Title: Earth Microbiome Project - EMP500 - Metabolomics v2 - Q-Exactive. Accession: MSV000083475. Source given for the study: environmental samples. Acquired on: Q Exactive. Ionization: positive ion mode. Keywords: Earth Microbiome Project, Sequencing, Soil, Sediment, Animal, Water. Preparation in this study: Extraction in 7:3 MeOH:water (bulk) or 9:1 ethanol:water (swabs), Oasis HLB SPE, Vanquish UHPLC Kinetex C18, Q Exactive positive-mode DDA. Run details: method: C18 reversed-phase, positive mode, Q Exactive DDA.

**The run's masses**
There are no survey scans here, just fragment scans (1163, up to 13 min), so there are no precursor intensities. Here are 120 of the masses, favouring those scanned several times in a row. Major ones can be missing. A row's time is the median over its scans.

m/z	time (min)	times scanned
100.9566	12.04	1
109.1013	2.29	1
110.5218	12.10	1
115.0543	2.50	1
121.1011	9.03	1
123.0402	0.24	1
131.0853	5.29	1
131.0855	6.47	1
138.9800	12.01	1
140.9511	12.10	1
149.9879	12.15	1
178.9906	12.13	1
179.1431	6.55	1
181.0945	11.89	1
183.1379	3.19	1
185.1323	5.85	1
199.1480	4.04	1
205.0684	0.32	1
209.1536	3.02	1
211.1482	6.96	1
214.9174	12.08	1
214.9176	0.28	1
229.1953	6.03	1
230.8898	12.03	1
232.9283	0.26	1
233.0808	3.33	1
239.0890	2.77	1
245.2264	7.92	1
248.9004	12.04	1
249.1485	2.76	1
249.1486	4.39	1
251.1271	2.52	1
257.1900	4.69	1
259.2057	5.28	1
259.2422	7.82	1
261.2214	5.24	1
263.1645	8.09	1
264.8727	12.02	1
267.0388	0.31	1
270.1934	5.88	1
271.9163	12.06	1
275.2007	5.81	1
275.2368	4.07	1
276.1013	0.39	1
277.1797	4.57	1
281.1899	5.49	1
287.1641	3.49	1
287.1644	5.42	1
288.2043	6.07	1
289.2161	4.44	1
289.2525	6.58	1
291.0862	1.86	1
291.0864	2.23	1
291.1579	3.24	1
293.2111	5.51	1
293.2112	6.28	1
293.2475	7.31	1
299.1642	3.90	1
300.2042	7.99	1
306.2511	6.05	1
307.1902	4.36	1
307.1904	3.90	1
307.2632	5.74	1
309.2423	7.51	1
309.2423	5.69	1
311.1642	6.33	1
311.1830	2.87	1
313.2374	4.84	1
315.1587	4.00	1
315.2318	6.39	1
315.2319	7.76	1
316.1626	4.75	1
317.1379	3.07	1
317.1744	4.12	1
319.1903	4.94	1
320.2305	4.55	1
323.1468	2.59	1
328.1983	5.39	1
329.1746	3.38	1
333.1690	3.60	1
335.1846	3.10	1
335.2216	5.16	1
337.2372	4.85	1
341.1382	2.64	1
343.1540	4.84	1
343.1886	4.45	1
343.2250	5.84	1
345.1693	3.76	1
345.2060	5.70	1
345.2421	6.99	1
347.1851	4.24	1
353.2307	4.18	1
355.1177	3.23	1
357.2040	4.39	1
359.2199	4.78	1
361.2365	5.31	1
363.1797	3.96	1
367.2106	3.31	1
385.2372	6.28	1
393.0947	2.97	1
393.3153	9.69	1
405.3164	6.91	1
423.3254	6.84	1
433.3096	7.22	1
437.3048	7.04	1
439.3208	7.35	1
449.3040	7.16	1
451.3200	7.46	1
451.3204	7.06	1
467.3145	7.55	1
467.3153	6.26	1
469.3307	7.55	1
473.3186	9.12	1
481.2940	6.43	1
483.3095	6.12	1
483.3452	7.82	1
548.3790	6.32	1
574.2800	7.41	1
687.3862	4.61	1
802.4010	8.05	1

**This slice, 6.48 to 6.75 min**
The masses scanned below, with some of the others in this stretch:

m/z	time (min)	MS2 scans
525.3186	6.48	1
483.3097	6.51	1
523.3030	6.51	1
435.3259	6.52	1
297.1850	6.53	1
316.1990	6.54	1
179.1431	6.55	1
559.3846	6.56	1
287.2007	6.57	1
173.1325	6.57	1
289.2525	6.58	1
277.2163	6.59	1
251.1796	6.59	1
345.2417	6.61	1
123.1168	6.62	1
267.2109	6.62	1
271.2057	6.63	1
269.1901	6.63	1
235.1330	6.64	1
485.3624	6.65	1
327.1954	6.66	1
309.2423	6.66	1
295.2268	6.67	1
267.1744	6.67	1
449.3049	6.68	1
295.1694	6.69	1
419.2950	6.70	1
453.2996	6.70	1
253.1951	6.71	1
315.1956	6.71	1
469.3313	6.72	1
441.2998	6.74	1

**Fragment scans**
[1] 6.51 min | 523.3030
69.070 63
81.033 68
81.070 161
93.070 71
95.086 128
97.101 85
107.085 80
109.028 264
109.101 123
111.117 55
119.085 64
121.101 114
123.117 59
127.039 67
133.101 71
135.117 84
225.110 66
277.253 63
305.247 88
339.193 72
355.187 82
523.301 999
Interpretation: Tentative composition C30H44NaO6+. This ion alone may not settle the call.
Peak formulas, by exact mass:
  69.070 C5H9+
  81.033 C5H5O+
  81.070 C6H9+
  93.070 C7H9+
  95.086 C7H11+
  97.101 C7H13+
  107.085 C8H11+
  109.028 C6H5O2+
  109.101 C8H13+
  111.117 C8H15+
  119.085 C9H11+
  123.117 C9H15+
  127.039 C6H7O3+
  225.110 C10H18NaO4+
  277.253 C19H33O+
  305.247 C20H33O2+
  339.193 C20H28NaO3+
  523.301 precursor

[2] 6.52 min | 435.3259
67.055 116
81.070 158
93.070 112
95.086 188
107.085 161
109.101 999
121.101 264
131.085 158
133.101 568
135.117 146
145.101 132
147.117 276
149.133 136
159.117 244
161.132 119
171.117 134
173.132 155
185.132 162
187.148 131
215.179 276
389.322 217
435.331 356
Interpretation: Composition C30H43O2+; not identified further.
Peak formulas, by exact mass:
  67.055 C5H7+
  81.070 C6H9+
  93.070 C7H9+
  95.086 C7H11+
  107.085 C8H11+
  109.101 C8H13+
  149.133 C11H17+
  161.132 C12H17+
  185.132 C14H17+
  187.148 C14H19+
  215.179 C16H23+

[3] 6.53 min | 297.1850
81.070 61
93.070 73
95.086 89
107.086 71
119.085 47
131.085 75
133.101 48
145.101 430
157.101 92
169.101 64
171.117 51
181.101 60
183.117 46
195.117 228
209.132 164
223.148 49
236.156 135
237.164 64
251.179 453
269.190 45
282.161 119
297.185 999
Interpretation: Composition C20H25O2+; not identified further.
Peak formulas, by exact mass:
  81.070 C6H9+
  93.070 C7H9+
  95.086 C7H11+
  107.086 C8H11+
  119.085 C9H11+
  169.101 C13H13+
  181.101 C14H13+
  183.117 C14H15+
  195.117 C15H15+
  209.132 C16H17+ loss of C4H8O2
  223.148 C17H19+ loss of C3H6O2
  236.156 C18H20+•
  237.164 C18H21+ loss of C2H4O2
  251.179 C19H23+ loss of CH2O2
  269.190 C19H25O+ loss of CO
  282.161 C19H22O2+•
  297.185 precursor

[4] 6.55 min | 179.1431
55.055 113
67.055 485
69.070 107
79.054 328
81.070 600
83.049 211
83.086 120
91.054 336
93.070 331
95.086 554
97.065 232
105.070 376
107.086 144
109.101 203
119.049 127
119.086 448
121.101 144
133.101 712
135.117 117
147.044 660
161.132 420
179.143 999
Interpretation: Composition C12H19O+; not identified further.
Peak formulas, by exact mass:
  55.055 C4H7+
  67.055 C5H7+
  69.070 C5H9+
  79.054 C6H7+
  81.070 C6H9+ loss of C6H10O
  83.049 C5H7O+ loss of C7H12
  83.086 C6H11+ loss of C6H8O
  91.054 C7H7+ loss of C5H12O
  93.070 C7H9+ loss of C5H10O
  95.086 C7H11+ loss of C5H8O
  97.065 C6H9O+ loss of C6H10
  105.070 C8H9+ loss of C4H10O
  107.086 C8H11+ loss of C4H8O
  109.101 C8H13+ loss of C4H6O
  119.086 C9H11+ loss of C3H8O
  161.132 C12H17+ loss of H2O
  179.143 precursor

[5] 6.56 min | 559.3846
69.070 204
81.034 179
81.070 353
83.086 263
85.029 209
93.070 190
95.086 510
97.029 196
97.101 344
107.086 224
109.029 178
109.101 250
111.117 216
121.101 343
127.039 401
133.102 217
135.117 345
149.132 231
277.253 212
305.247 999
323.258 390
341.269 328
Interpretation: Small ions: 149.132 C11H17+, 127.039 C6H7O3+, 111.117 C8H15+, 109.101 C8H13+, 109.029 C6H5O2+, 107.086 C8H11+, 97.101 C7H13+, 97.029 C5H5O2+, 95.086 C7H11+, 93.070 C7H9+, 85.029 C4H5O2+, 83.086 C6H11+, 81.070 C6H9+, 81.034 C5H5O+, 69.070 C5H9+. Formula: undetermined. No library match.

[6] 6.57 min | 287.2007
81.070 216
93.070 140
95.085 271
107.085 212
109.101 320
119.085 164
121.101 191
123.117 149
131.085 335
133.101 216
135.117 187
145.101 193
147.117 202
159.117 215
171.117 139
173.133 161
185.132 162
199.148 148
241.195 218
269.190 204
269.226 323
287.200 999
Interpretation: Composition C19H27O2+; not identified further.
Peak formulas, by exact mass:
  81.070 C6H9+
  93.070 C7H9+
  95.085 C7H11+
  107.085 C8H11+
  109.101 C8H13+
  119.085 C9H11+
  123.117 C9H15+
  185.132 C14H17+
  199.148 C15H19+ loss of C4H8O2
  241.195 C18H25+ loss of CH2O2
  269.190 C19H25O+ loss of H2O
  287.200 precursor

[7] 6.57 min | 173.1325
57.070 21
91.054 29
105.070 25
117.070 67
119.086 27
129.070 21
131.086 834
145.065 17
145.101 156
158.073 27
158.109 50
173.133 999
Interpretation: Composition C13H17+; not identified further.
Peak formulas, by exact mass:
  117.070 C9H9+ loss of C4H8

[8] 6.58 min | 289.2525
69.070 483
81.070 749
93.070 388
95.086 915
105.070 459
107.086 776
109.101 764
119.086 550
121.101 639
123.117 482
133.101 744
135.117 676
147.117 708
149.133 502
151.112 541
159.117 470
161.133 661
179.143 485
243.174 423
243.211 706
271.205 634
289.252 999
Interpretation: Composition C20H33O+; not identified further.
Peak formulas, by exact mass:
  69.070 C5H9+
  81.070 C6H9+
  93.070 C7H9+
  95.086 C7H11+
  105.070 C8H9+
  107.086 C8H11+
  109.101 C8H13+
  119.086 C9H11+
  123.117 C9H15+
  149.133 C11H17+
  151.112 C10H15O+
  161.133 C12H17+
  179.143 C12H19O+
  243.211 C18H27+ loss of C2H6O
  289.252 precursor

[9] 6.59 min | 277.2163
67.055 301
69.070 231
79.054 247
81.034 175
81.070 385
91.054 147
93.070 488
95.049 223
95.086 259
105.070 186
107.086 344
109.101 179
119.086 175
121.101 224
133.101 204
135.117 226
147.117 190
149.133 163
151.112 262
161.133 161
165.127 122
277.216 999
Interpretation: Composition C18H29O2+; not identified further.
Peak formulas, by exact mass:
  67.055 C5H7+
  69.070 C5H9+
  79.054 C6H7+
  81.034 C5H5O+
  81.070 C6H9+
  91.054 C7H7+
  93.070 C7H9+
  95.049 C6H7O+
  95.086 C7H11+
  105.070 C8H9+
  107.086 C8H11+
  109.101 C8H13+
  119.086 C9H11+
  149.133 C11H17+
  151.112 C10H15O+
  161.133 C12H17+
  165.127 C11H17O+
  277.216 precursor

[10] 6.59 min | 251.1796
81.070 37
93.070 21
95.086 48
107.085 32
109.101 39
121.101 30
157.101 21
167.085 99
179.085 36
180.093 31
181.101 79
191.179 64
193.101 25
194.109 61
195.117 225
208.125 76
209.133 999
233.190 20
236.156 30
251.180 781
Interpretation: Composition C19H23+; not identified further.
Peak formulas, by exact mass:
  95.086 C7H11+
  167.085 C13H11+ loss of C6H12
  181.101 C14H13+ loss of C5H10
  195.117 C15H15+ loss of C4H8
  209.133 C16H17+ loss of C3H6
  251.180 precursor

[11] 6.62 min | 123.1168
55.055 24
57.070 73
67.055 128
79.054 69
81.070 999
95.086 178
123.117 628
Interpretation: Composition C9H15+; not identified further.
Peak formulas, by exact mass:
  57.070 C4H9+ loss of C5H6
  67.055 C5H7+ loss of C4H8
  79.054 C6H7+ loss of C3H8
  81.070 C6H9+ loss of C3H6
  95.086 C7H11+ loss of C2H4
  123.117 precursor

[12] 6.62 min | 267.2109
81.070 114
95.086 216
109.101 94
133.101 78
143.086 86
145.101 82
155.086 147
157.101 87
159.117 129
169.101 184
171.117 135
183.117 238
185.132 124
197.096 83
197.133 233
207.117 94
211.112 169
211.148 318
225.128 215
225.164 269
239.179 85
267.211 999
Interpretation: Composition C20H27+; not identified further.
Peak formulas, by exact mass:
  81.070 C6H9+
  95.086 C7H11+
  109.101 C8H13+
  143.086 C11H11+
  155.086 C12H11+
  169.101 C13H13+ loss of C7H14
  183.117 C14H15+ loss of C6H12
  185.132 C14H17+ loss of C6H10
  197.133 C15H17+ loss of C5H10
  211.148 C16H19+ loss of C4H8
  225.164 C17H21+ loss of C3H6
  239.179 C18H23+ loss of C2H4
  267.211 precursor

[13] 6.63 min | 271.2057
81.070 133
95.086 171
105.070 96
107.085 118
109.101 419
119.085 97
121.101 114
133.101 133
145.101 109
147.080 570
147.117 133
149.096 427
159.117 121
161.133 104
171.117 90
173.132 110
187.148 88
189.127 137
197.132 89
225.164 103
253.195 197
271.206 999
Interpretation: Composition C19H27O+; not identified further.
Peak formulas, by exact mass:
  81.070 C6H9+
  95.086 C7H11+
  105.070 C8H9+
  107.085 C8H11+
  109.101 C8H13+
  119.085 C9H11+
  147.080 C10H11O+
  149.096 C10H13O+
  161.133 C12H17+
  187.148 C14H19+ loss of C5H8O
  189.127 C13H17O+ loss of C6H10
  197.132 C15H17+ loss of C4H10O
  225.164 C17H21+ loss of C2H6O
  253.195 C19H25+ loss of H2O
  271.206 precursor

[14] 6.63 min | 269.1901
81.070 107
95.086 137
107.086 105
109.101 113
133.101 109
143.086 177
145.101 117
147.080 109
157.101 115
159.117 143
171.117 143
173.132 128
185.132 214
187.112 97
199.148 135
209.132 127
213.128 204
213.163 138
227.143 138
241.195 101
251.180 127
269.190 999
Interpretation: Composition C19H25O+; not identified further.
Peak formulas, by exact mass:
  81.070 C6H9+
  95.086 C7H11+
  107.086 C8H11+
  109.101 C8H13+
  143.086 C11H11+
  147.080 C10H11O+
  185.132 C14H17+ loss of C5H8O
  187.112 C13H15O+ loss of C6H10
  199.148 C15H19+ loss of C4H6O
  209.132 C16H17+ loss of C3H8O
  213.128 C15H17O+ loss of C4H8
  213.163 C16H21+ loss of C3H4O
  227.143 C16H19O+ loss of C3H6
  241.195 C18H25+ loss of CO
  251.180 C19H23+ loss of H2O
  269.190 precursor

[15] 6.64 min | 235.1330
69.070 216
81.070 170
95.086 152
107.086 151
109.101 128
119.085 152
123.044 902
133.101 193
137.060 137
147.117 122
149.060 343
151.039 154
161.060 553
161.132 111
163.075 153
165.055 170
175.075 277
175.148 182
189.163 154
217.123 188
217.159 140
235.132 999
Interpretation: Composition C14H19O3+; not identified further.
Peak formulas, by exact mass:
  69.070 C5H9+
  81.070 C6H9+
  95.086 C7H11+
  107.086 C8H11+
  109.101 C8H13+
  119.085 C9H11+
  123.044 C7H7O2+
  137.060 C8H9O2+ loss of C6H10O
  149.060 C9H9O2+ loss of C5H10O
  151.039 C8H7O3+ loss of C6H12
  161.060 C10H9O2+ loss of C4H10O
  161.132 C12H17+ loss of C2H2O3
  163.075 C10H11O2+ loss of C4H8O
  165.055 C9H9O3+ loss of C5H10
  175.075 C11H11O2+ loss of C3H8O
  217.123 C14H17O2+ loss of H2O
  235.132 precursor

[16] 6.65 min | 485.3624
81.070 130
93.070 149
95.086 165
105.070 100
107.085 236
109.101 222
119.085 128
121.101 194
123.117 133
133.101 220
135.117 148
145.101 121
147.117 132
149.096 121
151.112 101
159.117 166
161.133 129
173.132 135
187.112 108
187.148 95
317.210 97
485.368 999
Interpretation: [M+H]+ of C31H48O4; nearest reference COC(=O)C1(C)CCC2(C)CCC3(C)C(=C2C1)CC(=O)C1C2(C)CCC(O)C(C)(C)C2CCC13C, or a close isomer. The isomer Methyl glycyrrhetinate (COC(=O)C1(C)CCC2(C)CCC3(C)C(=CC(=O)C4C5(C)CCC(O)C(C)(C)C5CCC43C)C2C1) fits about as well.
Peak formulas, by exact mass:
  81.070 C6H9+
  93.070 C7H9+
  95.086 C7H11+
  105.070 C8H9+
  107.085 C8H11+
  109.101 C8H13+
  119.085 C9H11+
  123.117 C9H15+
  149.096 C10H13O+
  161.133 C12H17+
  187.148 C14H19+
  485.368 precursor

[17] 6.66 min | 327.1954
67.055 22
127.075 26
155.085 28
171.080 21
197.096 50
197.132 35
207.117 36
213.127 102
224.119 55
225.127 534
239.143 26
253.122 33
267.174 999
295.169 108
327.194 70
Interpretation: Composition C21H27O3+; not identified further. Likely class: Prenol lipids.
Peak formulas, by exact mass:
  197.096 C14H13O+
  213.127 C15H17O+
  225.127 C16H17O+
  267.174 C19H23O+ loss of C2H4O2
  295.169 C20H23O2+ loss of CH4O
  327.194 precursor

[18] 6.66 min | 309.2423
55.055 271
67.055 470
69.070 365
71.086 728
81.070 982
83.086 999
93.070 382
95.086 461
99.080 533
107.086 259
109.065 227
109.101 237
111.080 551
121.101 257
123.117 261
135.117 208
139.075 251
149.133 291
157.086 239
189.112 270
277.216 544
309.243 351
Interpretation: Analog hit: FA 18:1;O methyl ester | [M+H-H2O]+ | delta +13.9793 | +O -H2. Ion formula C19H33O3+. Most simply CH2 oxidized to a carbonyl, position undetermined. The link is tentative.
Peak formulas, by exact mass:
  55.055 C4H7+
  67.055 C5H7+
  69.070 C5H9+
  71.086 C5H11+
  81.070 C6H9+
  83.086 C6H11+
  93.070 C7H9+
  95.086 C7H11+
  99.080 C6H11O+
  107.086 C8H11+
  109.065 C7H9O+
  109.101 C8H13+
  111.080 C7H11O+
  123.117 C9H15+
  139.075 C8H11O2+
  149.133 C11H17+
  277.216 C18H29O2+ loss of CH4O
  309.243 precursor

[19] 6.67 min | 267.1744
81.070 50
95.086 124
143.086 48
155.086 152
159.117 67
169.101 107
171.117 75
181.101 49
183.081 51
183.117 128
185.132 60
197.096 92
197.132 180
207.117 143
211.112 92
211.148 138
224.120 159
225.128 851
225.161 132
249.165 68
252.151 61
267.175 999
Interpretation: Composition C19H23O+; not identified further.
Peak formulas, by exact mass:
  81.070 C6H9+
  95.086 C7H11+
  143.086 C11H11+
  155.086 C12H11+
  169.101 C13H13+ loss of C6H10O
  181.101 C14H13+ loss of C5H10O
  183.081 C13H11O+ loss of C6H12
  183.117 C14H15+ loss of C5H8O
  185.132 C14H17+ loss of C5H6O
  197.096 C14H13O+ loss of C5H10
  197.132 C15H17+ loss of C4H6O
  207.117 C16H15+ loss of C3H8O
  211.112 C15H15O+ loss of C4H8
  211.148 C16H19+ loss of C3H4O
  224.120 C16H16O+•
  225.128 C16H17O+ loss of C3H6
  267.175 precursor

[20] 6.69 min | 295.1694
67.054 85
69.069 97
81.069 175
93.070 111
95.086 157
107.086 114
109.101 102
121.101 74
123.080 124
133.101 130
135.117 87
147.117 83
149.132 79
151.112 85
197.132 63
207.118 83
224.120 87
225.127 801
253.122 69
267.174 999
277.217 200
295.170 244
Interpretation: Composition C20H23O2+; not identified further.
Peak formulas, by exact mass:
  67.054 C5H7+
  69.069 C5H9+
  81.069 C6H9+
  93.070 C7H9+
  95.086 C7H11+
  107.086 C8H11+
  109.101 C8H13+
  123.080 C8H11O+
  149.132 C11H17+
  151.112 C10H15O+
  197.132 C15H17+ loss of C5H6O2
  207.118 C16H15+ loss of C4H8O2
  225.127 C16H17O+ loss of C4H6O
  253.122 C17H17O2+ loss of C3H6
  267.174 C19H23O+ loss of CO
  295.170 precursor

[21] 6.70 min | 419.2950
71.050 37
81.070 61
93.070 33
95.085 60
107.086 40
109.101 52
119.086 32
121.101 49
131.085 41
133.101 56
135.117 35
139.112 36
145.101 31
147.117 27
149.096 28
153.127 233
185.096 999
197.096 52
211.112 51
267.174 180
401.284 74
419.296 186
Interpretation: Level 4: C29H39O2+.
Peak formulas, by exact mass:
  81.070 C6H9+
  95.085 C7H11+
  107.086 C8H11+
  109.101 C8H13+
  153.127 C10H17O+
  185.096 C13H13O+
  197.096 C14H13O+
  211.112 C15H15O+
  267.174 C19H23O+
  401.284 C29H37O+ loss of H2O
  419.296 precursor

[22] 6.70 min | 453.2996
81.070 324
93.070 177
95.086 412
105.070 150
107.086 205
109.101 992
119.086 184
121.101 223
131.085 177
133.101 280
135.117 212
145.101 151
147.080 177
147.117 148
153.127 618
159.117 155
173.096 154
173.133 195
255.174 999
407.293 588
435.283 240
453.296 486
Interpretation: Composition C29H41O4+; not identified further.
Peak formulas, by exact mass:
  81.070 C6H9+
  93.070 C7H9+
  95.086 C7H11+
  105.070 C8H9+
  107.086 C8H11+
  109.101 C8H13+
  119.086 C9H11+
  147.080 C10H11O+
  153.127 C10H17O+
  173.096 C12H13O+
  255.174 C18H23O+
  453.296 precursor

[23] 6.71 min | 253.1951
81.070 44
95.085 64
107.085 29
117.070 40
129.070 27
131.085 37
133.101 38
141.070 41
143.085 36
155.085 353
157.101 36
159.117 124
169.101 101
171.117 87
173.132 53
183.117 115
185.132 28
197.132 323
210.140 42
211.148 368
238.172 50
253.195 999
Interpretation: Composition C19H25+; not identified further.
Peak formulas, by exact mass:
  81.070 C6H9+
  95.085 C7H11+
  107.085 C8H11+
  117.070 C9H9+
  129.070 C10H9+
  141.070 C11H9+
  143.085 C11H11+
  155.085 C12H11+ loss of C7H14
  169.101 C13H13+ loss of C6H12
  183.117 C14H15+ loss of C5H10
  185.132 C14H17+ loss of C5H8
  197.132 C15H17+ loss of C4H8
  210.140 C16H18+•
  211.148 C16H19+ loss of C3H6
  238.172 C18H22+•
  253.195 precursor

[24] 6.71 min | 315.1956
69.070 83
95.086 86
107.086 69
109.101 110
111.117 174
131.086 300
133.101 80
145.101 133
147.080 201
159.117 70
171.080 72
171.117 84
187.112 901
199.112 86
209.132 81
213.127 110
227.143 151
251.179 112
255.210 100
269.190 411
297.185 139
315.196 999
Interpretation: Composition C20H27O3+; not identified further. Likely class: Prenol lipids.
Peak formulas, by exact mass:
  69.070 C5H9+
  95.086 C7H11+
  107.086 C8H11+
  109.101 C8H13+
  111.117 C8H15+
  147.080 C10H11O+
  171.080 C12H11O+
  187.112 C13H15O+
  199.112 C14H15O+
  209.132 C16H17+
  213.127 C15H17O+
  227.143 C16H19O+ loss of C4H8O2
  251.179 C19H23+ loss of CH2O2 + H2O
  269.190 C19H25O+ loss of CH2O2
  297.185 C20H25O2+ loss of H2O
  315.196 precursor

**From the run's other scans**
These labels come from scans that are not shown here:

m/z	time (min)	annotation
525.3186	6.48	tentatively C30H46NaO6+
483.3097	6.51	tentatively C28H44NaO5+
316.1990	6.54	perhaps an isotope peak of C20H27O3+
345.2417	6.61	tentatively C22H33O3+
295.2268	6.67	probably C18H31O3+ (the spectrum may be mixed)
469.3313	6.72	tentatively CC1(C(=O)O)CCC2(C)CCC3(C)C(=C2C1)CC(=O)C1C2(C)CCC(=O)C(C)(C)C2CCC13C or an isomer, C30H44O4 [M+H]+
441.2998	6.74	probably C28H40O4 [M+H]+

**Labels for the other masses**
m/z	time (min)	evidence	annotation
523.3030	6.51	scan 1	tentatively C30H44NaO6+
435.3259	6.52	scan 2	C30H43O2+
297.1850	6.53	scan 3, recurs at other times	C20H25O2+ (perhaps background, or a peak's tail)
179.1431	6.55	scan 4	C12H19O+
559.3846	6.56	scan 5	no label
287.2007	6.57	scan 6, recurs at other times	C19H27O2+ (perhaps background, or a peak's tail)
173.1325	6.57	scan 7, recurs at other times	C13H17+ (perhaps background, or a peak's tail)
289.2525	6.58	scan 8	C20H33O+
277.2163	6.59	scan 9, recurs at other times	C18H29O2+ (perhaps background, or a peak's tail)
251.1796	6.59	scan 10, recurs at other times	C19H23+ (perhaps background, or a peak's tail)
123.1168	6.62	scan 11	C9H15+
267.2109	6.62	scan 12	C20H27+
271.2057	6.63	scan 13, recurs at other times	C19H27O+ (perhaps background, or a peak's tail)
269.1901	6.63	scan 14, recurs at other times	C19H25O+ (perhaps background, or a peak's tail)
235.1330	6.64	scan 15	C14H19O3+
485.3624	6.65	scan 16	tentatively COC(=O)C1(C)CCC2(C)CCC3(C)C(=C2C1)CC(=O)C1C2(C)CCC(O)C(C)(C)C2CCC13C or an isomer, C31H48O4 [M+H]+
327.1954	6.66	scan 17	C21H27O3+
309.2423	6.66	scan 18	C19H33O3+
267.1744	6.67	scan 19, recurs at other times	C19H23O+ (perhaps background, or a peak's tail)
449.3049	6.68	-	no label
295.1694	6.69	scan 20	C20H23O2+
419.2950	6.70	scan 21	C29H39O2+
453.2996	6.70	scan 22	C29H41O4+
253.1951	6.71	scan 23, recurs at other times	C19H25+ (perhaps background, or a peak's tail)
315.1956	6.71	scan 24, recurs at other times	C20H27O3+ (perhaps background, or a peak's tail)